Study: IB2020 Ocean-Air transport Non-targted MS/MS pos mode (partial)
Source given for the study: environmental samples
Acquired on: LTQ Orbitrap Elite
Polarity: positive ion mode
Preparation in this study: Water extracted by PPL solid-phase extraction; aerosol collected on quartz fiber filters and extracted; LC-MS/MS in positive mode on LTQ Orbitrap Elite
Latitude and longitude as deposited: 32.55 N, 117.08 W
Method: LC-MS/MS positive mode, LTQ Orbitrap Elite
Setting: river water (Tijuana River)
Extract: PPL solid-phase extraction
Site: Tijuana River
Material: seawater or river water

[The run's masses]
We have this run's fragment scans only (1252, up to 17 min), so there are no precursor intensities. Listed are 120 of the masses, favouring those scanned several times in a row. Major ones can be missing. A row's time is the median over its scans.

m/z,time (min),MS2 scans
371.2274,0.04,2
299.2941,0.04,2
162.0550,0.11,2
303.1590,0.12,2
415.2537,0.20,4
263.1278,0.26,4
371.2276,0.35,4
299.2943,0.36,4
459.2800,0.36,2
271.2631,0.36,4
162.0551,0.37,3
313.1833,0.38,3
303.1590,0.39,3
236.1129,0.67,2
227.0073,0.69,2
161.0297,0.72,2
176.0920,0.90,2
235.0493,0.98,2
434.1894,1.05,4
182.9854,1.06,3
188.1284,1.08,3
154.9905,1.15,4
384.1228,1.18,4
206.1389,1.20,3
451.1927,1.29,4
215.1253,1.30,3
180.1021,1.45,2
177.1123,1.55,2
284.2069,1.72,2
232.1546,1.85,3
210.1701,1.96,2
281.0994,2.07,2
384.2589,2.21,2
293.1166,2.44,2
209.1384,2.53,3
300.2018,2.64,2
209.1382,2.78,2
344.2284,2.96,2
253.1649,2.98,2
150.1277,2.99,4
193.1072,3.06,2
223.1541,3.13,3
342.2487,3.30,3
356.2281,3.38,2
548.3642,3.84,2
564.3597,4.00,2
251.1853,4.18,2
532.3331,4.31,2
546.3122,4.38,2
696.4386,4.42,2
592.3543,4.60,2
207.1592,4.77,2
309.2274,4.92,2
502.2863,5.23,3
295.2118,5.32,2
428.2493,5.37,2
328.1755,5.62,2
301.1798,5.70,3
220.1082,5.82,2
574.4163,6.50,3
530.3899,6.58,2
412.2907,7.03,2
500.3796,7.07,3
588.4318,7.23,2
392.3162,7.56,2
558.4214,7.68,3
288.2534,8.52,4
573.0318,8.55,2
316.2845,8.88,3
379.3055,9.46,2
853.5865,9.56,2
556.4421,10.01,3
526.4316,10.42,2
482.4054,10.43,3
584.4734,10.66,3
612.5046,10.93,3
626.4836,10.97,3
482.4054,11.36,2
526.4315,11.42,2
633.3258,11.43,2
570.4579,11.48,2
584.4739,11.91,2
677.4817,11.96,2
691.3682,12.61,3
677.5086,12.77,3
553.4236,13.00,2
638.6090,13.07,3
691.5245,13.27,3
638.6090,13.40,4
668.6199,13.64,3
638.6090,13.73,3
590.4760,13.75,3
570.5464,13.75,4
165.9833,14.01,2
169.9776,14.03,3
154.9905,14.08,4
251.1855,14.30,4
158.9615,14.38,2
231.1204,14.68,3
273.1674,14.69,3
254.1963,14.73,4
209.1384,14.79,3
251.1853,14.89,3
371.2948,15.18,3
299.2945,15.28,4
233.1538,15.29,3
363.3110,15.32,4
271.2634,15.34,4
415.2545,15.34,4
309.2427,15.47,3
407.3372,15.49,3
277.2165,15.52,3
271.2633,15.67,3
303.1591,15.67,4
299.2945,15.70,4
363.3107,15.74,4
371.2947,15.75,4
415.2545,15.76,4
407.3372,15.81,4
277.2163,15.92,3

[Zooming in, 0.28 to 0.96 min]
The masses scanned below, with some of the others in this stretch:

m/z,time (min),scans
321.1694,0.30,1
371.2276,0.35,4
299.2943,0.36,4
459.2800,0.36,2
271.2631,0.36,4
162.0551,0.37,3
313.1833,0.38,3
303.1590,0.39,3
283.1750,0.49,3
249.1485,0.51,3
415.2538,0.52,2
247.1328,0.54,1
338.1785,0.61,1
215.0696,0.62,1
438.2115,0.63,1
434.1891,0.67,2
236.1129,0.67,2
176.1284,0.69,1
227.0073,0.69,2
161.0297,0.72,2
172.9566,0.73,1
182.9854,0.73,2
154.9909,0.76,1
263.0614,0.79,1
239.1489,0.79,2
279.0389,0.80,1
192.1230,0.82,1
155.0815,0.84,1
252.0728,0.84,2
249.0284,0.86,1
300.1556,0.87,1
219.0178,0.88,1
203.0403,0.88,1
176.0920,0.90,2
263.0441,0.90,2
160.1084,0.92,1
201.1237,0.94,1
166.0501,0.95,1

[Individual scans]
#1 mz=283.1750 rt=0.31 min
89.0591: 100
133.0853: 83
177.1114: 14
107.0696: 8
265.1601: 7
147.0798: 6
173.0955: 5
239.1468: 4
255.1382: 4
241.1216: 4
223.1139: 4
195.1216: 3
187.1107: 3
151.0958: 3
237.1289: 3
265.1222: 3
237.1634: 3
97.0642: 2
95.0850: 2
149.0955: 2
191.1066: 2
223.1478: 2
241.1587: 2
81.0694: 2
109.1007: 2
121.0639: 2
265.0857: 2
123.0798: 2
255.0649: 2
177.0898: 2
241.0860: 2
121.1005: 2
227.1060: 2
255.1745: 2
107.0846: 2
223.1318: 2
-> Tentative: Hexaethylene glycol (C12H26O7, [M+H]+), OCCOCCOCCOCCOCCOCCO, or a close isomer. Compound class: Organic oxygen compounds / Organooxygen compounds.
Assigned peaks: 89.0591 C4H9O2+; 151.0958 C6H15O4+; 177.1114 C8H17O4+; 195.1216 C8H19O5+ loss of C4H8O2; 239.1468 C10H23O6+ loss of C2H4O

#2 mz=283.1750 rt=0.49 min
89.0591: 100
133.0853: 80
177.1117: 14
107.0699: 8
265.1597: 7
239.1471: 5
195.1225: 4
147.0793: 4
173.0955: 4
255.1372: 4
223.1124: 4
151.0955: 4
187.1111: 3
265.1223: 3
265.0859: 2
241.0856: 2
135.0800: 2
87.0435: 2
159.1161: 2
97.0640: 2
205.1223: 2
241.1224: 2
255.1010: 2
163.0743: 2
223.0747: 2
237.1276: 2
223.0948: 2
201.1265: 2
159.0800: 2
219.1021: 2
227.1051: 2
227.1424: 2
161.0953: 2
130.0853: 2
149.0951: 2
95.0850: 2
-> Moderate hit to Hexaethylene glycol, OCCOCCOCCOCCOCCOCCO; C12H26O7 as [M+H]+. The formula is firmer than the structure. Belongs to Organic oxygen compounds > Organooxygen compounds.
Assigned peaks: 87.0435 C4H7O2+; 89.0591 C4H9O2+; 151.0955 C6H15O4+; 177.1117 C8H17O4+; 195.1225 C8H19O5+ loss of C4H8O2; 239.1471 C10H23O6+ loss of C2H4O

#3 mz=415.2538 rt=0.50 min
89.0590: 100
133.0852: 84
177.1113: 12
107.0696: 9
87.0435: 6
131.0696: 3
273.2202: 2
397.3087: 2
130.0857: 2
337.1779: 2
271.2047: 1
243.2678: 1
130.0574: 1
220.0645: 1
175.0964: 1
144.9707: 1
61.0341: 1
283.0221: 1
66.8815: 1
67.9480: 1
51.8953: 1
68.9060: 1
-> Level 3: C18H38O10 | [M+H]+ | Nonaethylene glycol or isomer | OCCOCCOCCOCCOCCOCCOCCOCCOCCO. Belongs to Organic oxygen compounds > Organooxygen compounds.
Assigned peaks: 87.0435 C4H7O2+; 89.0590 C4H9O2+; 107.0696 C4H11O3+; 131.0696 C6H11O3+; 175.0964 C8H15O4+; 177.1113 C8H17O4+

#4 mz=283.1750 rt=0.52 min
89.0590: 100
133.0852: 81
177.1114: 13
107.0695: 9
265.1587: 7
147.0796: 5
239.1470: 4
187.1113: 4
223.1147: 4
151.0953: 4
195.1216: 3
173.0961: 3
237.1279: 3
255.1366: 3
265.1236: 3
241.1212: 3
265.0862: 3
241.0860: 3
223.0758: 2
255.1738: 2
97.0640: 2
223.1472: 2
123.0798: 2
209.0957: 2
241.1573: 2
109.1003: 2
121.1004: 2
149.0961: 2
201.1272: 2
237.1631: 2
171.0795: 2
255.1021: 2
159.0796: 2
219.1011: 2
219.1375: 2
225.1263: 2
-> Formula C12H26O7, ion [M+H]+. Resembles Hexaethylene glycol (OCCOCCOCCOCCOCCOCCO) but not peak for peak; possibly an isomer. (Organic oxygen compounds > Organooxygen compounds).
Assigned peaks: 89.0590 C4H9O2+; 151.0953 C6H15O4+; 177.1114 C8H17O4+; 195.1216 C8H19O5+ loss of C4H8O2; 239.1470 C10H23O6+ loss of C2H4O

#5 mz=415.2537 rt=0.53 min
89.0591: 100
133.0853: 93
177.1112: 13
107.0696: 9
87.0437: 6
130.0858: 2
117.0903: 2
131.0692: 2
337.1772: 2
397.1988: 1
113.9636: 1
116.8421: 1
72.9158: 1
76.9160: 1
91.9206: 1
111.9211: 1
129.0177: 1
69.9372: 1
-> Nonaethylene glycol, OCCOCCOCCOCCOCCOCCOCCOCCOCCO or a close isomer (C18H38O10, [M+H]+). Confidence 0.94. Likely class: Organooxygen compounds.
Chance of each structure for C18H38O10 [M+H]+: Nonaethylene glycol, OCCOCCOCCOCCOCCOCCOCCOCCOCCO: 46%; other: 54%
Assigned peaks: 87.0437 C4H7O2+; 89.0591 C4H9O2+; 107.0696 C4H11O3+; 177.1112 C8H17O4+

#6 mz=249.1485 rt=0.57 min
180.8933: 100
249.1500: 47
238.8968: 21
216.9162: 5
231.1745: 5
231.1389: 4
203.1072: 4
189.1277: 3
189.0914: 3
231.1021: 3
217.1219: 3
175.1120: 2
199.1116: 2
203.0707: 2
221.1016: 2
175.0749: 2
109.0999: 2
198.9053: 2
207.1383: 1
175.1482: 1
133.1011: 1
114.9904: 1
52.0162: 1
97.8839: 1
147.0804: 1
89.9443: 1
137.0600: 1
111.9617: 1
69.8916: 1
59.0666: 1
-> Composition C15H21O3+; not identified further. A better scan would help confirm this. Much of the strong signal is not assigned to this ion.

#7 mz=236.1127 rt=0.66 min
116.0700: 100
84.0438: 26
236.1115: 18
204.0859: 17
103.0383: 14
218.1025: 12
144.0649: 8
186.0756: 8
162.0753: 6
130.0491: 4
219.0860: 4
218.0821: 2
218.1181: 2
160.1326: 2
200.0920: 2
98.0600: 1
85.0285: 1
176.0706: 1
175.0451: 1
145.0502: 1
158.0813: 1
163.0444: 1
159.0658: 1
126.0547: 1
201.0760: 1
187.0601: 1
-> Likely formula C9H17NO6 ([M+H]+, ion C9H18NO6+). Confidence 0.99. Likely class: Carboxylic acids and derivatives.
Chance of each structure for C9H17NO6 [M+H]+: COC(=O)CCC(N)C(=O)OCC(O)CO (in silico): 14%; other: 86%
Assigned peaks: 84.0438 C4H6NO+; 103.0383 C4H7O3+; 116.0700 C5H10NO2+; 130.0491 C5H8NO3+; 144.0649 C6H10NO3+ loss of C3H8O3; 162.0753 C6H12NO4+ loss of C3H6O2; 186.0756 C8H12NO4+; 204.0859 C8H14NO5+ loss of CH4O; 236.1115 C9H18NO6+ (precursor)

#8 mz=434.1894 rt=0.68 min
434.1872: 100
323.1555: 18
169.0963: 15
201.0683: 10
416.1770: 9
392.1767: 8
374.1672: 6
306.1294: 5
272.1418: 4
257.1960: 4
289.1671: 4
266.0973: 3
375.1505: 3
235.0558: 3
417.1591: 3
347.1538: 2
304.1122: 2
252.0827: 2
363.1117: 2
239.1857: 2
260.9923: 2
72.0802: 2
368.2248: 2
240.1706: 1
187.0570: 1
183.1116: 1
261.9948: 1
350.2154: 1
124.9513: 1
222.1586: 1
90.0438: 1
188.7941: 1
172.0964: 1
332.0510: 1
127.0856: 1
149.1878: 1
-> Losses from the precursor: H2O to 416.1770, C2H2O to 392.1767, C2H4O2 to 374.1672. By mass alone: 169.0963 C8H13N2O2+, 72.0802 C4H10N+.

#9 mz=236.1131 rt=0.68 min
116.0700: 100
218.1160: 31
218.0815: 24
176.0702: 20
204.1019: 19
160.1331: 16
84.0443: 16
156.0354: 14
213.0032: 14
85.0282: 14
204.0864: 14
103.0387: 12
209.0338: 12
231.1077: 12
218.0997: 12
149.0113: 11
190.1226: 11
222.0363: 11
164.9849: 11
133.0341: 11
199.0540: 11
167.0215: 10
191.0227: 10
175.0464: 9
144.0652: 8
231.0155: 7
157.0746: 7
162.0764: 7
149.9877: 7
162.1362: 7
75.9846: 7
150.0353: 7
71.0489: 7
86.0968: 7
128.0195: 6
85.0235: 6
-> Ion formula probably C9H18NO6+.

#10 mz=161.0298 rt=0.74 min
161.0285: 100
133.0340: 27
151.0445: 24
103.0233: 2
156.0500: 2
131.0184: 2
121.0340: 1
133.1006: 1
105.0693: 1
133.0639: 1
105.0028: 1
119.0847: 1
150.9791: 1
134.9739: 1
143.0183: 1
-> Reads as magnesium adduct ion (MgC4H9O5+). A better scan would help confirm this. Confidence 0.92.

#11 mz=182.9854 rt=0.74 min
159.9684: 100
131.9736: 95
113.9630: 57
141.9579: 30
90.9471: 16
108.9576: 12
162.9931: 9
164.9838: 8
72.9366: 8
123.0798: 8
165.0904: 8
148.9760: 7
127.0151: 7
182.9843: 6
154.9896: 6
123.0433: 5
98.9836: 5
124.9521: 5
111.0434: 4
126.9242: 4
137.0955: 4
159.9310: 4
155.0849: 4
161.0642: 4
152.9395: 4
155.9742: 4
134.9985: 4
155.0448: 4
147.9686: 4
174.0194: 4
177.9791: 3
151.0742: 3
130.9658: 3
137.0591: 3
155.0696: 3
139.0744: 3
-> Reads as inorganic or metal-containing ion. Confidence 0.80.

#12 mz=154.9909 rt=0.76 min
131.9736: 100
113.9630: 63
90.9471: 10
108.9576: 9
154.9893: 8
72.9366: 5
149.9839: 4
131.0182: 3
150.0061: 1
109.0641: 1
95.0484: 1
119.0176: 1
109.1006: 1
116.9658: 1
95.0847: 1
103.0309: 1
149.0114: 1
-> Reads as inorganic or metal-containing ion. Confidence 0.80.

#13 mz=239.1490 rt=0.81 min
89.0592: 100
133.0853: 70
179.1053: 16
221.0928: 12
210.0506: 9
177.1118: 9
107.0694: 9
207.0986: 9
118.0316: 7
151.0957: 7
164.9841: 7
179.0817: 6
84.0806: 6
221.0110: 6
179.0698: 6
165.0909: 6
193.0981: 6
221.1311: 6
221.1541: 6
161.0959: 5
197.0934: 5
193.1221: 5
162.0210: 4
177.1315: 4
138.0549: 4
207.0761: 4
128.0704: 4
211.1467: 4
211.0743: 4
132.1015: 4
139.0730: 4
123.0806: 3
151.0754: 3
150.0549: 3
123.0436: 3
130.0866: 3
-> Candidate ion formulas, none certain: C10H23O6+, score 0.65. Top candidate: [M+H]+ of C10H22O6. Under C10H23O6+: assigned ions: 177.1118 C8H17O4+, 151.0957 C6H15O4+, 107.0694 C4H11O3+, 89.0592 C4H9O2+.

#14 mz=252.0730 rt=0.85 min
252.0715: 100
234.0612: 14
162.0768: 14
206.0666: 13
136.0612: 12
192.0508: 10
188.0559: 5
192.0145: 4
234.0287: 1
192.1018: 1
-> [M+H]+ of C9H9N5O4; best candidate, uncertain: 2-(9H-purin-6-ylamino)butanedioic acid, O=C(O)CC(Nc1ncnc2[nH]cnc12)C(=O)O. Confidence 0.69. Likely class: Carboxylic acids and derivatives.
Chance of each structure for C9H9N5O4 [M+H]+: 2-(9H-purin-6-ylamino)butanedioic acid, O=C(O)CC(Nc1ncnc2[nH]cnc12)C(=O)O: 69%; other: 31%
Assigned peaks: 136.0612 C5H6N5+; 162.0768 C7H8N5+ loss of C2H2O4; 188.0559 C8H6N5O+ loss of CH2O2 + H2O; 192.0508 C7H6N5O2+ loss of C2H4O2; 206.0666 C8H8N5O2+ loss of CH2O2; 234.0612 C9H8N5O3+ loss of H2O; 252.0715 C9H10N5O4+ (precursor)

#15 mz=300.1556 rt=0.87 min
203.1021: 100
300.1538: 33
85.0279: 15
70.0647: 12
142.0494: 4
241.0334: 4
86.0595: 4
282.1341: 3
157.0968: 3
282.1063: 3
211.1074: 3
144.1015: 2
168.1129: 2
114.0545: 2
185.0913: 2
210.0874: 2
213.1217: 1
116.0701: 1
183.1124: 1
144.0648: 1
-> Likely formula C13H21N3O5 ([M+H]+, ion C13H22N3O5+). Confidence 0.97. Likely class: Carboxylic acids and derivatives.
Chance of each structure for C13H21N3O5 [M+H]+: CC(NC(=O)C1CC(O)CN1C(=O)C1CCCN1)C(=O)O (in silico): 21%; other: 79%
Assigned peaks: 70.0647 C4H8N+; 85.0279 C4H5O2+; 203.1021 C8H15N2O4+ loss of C5H7NO; 300.1538 C13H22N3O5+ (precursor)

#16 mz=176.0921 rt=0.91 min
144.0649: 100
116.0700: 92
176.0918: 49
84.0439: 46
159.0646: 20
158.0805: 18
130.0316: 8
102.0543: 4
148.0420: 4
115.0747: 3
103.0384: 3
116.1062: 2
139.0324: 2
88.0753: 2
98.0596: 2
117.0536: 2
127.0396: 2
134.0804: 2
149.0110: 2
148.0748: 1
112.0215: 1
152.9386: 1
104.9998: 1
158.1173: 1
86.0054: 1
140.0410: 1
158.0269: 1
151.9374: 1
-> [M+H]+ of C7H13NO4; best candidate, uncertain: dimethyl 2-aminopentanedioate, COC(=O)CCC(N)C(=O)OC. Confidence 0.68. Likely class: Carboxylic acids and derivatives.
Chance of each structure for C7H13NO4 [M+H]+: dimethyl 2-aminopentanedioate, COC(=O)CCC(N)C(=O)OC: 68%; other: 32%
Assigned peaks: 84.0439 C4H6NO+ loss of C3H8O3; 102.0543 C4H8NO2+ loss of C3H6O2; 116.0700 C5H10NO2+ loss of C2H4O2; 144.0649 C6H10NO3+ loss of CH4O; 158.0805 C7H12NO3+ loss of H2O; 159.0646 C7H11O4+ loss of NH3; 176.0918 C7H14NO4+ (precursor)

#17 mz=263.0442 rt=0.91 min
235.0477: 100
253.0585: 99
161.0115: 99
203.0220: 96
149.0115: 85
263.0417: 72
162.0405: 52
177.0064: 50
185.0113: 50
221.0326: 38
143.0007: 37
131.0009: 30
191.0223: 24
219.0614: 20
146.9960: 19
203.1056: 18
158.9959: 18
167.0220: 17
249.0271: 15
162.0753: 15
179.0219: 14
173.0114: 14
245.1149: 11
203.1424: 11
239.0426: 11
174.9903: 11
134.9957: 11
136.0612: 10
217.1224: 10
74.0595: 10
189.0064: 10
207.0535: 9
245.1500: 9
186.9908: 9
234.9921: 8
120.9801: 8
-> Reads as metal adduct ion. Confidence 0.67.

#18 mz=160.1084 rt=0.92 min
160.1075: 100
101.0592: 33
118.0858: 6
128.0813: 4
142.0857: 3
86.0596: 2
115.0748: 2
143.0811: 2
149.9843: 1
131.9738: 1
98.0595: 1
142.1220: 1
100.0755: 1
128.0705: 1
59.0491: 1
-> Likely formula C6H13N3O2 ([M+H]+, ion C6H14N3O2+). Confidence 0.98. Likely class: Carboxylic acids and derivatives.
Chance of each structure for C6H13N3O2 [M+H]+: Guanidinobutyric acid methyl ester, COC(=O)CCCNC(=N)N: 37%; delta-guanidinovaleric acid, N=C(N)NCCCCC(=O)O: 7%; other: 56%
Assigned peaks: 86.0596 C4H8NO+ loss of C2H6N2O; 101.0592 C5H9O2+ loss of CH5N3; 118.0858 C5H12NO2+ loss of CH2N2; 128.0813 C5H10N3O+ loss of CH4O; 143.0811 C6H11N2O2+ loss of NH3; 160.1075 C6H14N3O2+ (precursor)

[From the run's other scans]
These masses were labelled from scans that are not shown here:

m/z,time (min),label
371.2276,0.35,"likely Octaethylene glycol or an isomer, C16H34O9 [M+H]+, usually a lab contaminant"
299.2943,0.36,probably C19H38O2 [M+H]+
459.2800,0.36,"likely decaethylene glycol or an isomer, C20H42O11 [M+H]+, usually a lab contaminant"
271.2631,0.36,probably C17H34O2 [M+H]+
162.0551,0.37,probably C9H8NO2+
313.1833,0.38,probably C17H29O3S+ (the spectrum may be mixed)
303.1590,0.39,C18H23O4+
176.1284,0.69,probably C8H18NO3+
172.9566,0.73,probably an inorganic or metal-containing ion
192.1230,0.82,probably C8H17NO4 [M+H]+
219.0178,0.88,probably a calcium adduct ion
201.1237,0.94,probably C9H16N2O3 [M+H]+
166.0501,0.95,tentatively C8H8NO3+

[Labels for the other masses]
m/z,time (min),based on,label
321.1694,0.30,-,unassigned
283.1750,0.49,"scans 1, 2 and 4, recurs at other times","tentatively Hexaethylene glycol or an isomer, C12H26O7 [M+H]+, usually a lab contaminant (perhaps background, or a peak's tail)"
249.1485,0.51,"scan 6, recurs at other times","probably C15H21O3+ (the spectrum may be mixed) (perhaps background, or a peak's tail)"
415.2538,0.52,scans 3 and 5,"Nonaethylene glycol or an isomer, C18H38O10 [M+H]+, usually a lab contaminant"
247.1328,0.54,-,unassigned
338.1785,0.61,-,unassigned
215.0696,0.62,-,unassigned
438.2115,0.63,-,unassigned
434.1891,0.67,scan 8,unassigned
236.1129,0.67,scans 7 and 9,probably C9H17NO6 [M+H]+
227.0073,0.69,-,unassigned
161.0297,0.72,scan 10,probably a magnesium adduct ion
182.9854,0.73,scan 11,probably an inorganic or metal-containing ion
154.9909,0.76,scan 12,probably an inorganic or metal-containing ion
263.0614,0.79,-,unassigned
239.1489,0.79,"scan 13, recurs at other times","unassigned (perhaps background, or a peak's tail)"
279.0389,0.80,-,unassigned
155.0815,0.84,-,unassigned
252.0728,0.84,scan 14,"tentatively 2-(9H-purin-6-ylamino)butanedioic acid, C9H9N5O4 [M+H]+"
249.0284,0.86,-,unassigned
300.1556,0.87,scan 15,probably C13H21N3O5 [M+H]+
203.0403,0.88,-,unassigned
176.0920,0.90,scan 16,"tentatively dimethyl 2-aminopentanedioate, C7H13NO4 [M+H]+"
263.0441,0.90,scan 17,probably a metal adduct ion
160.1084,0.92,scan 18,probably C6H13N3O2 [M+H]+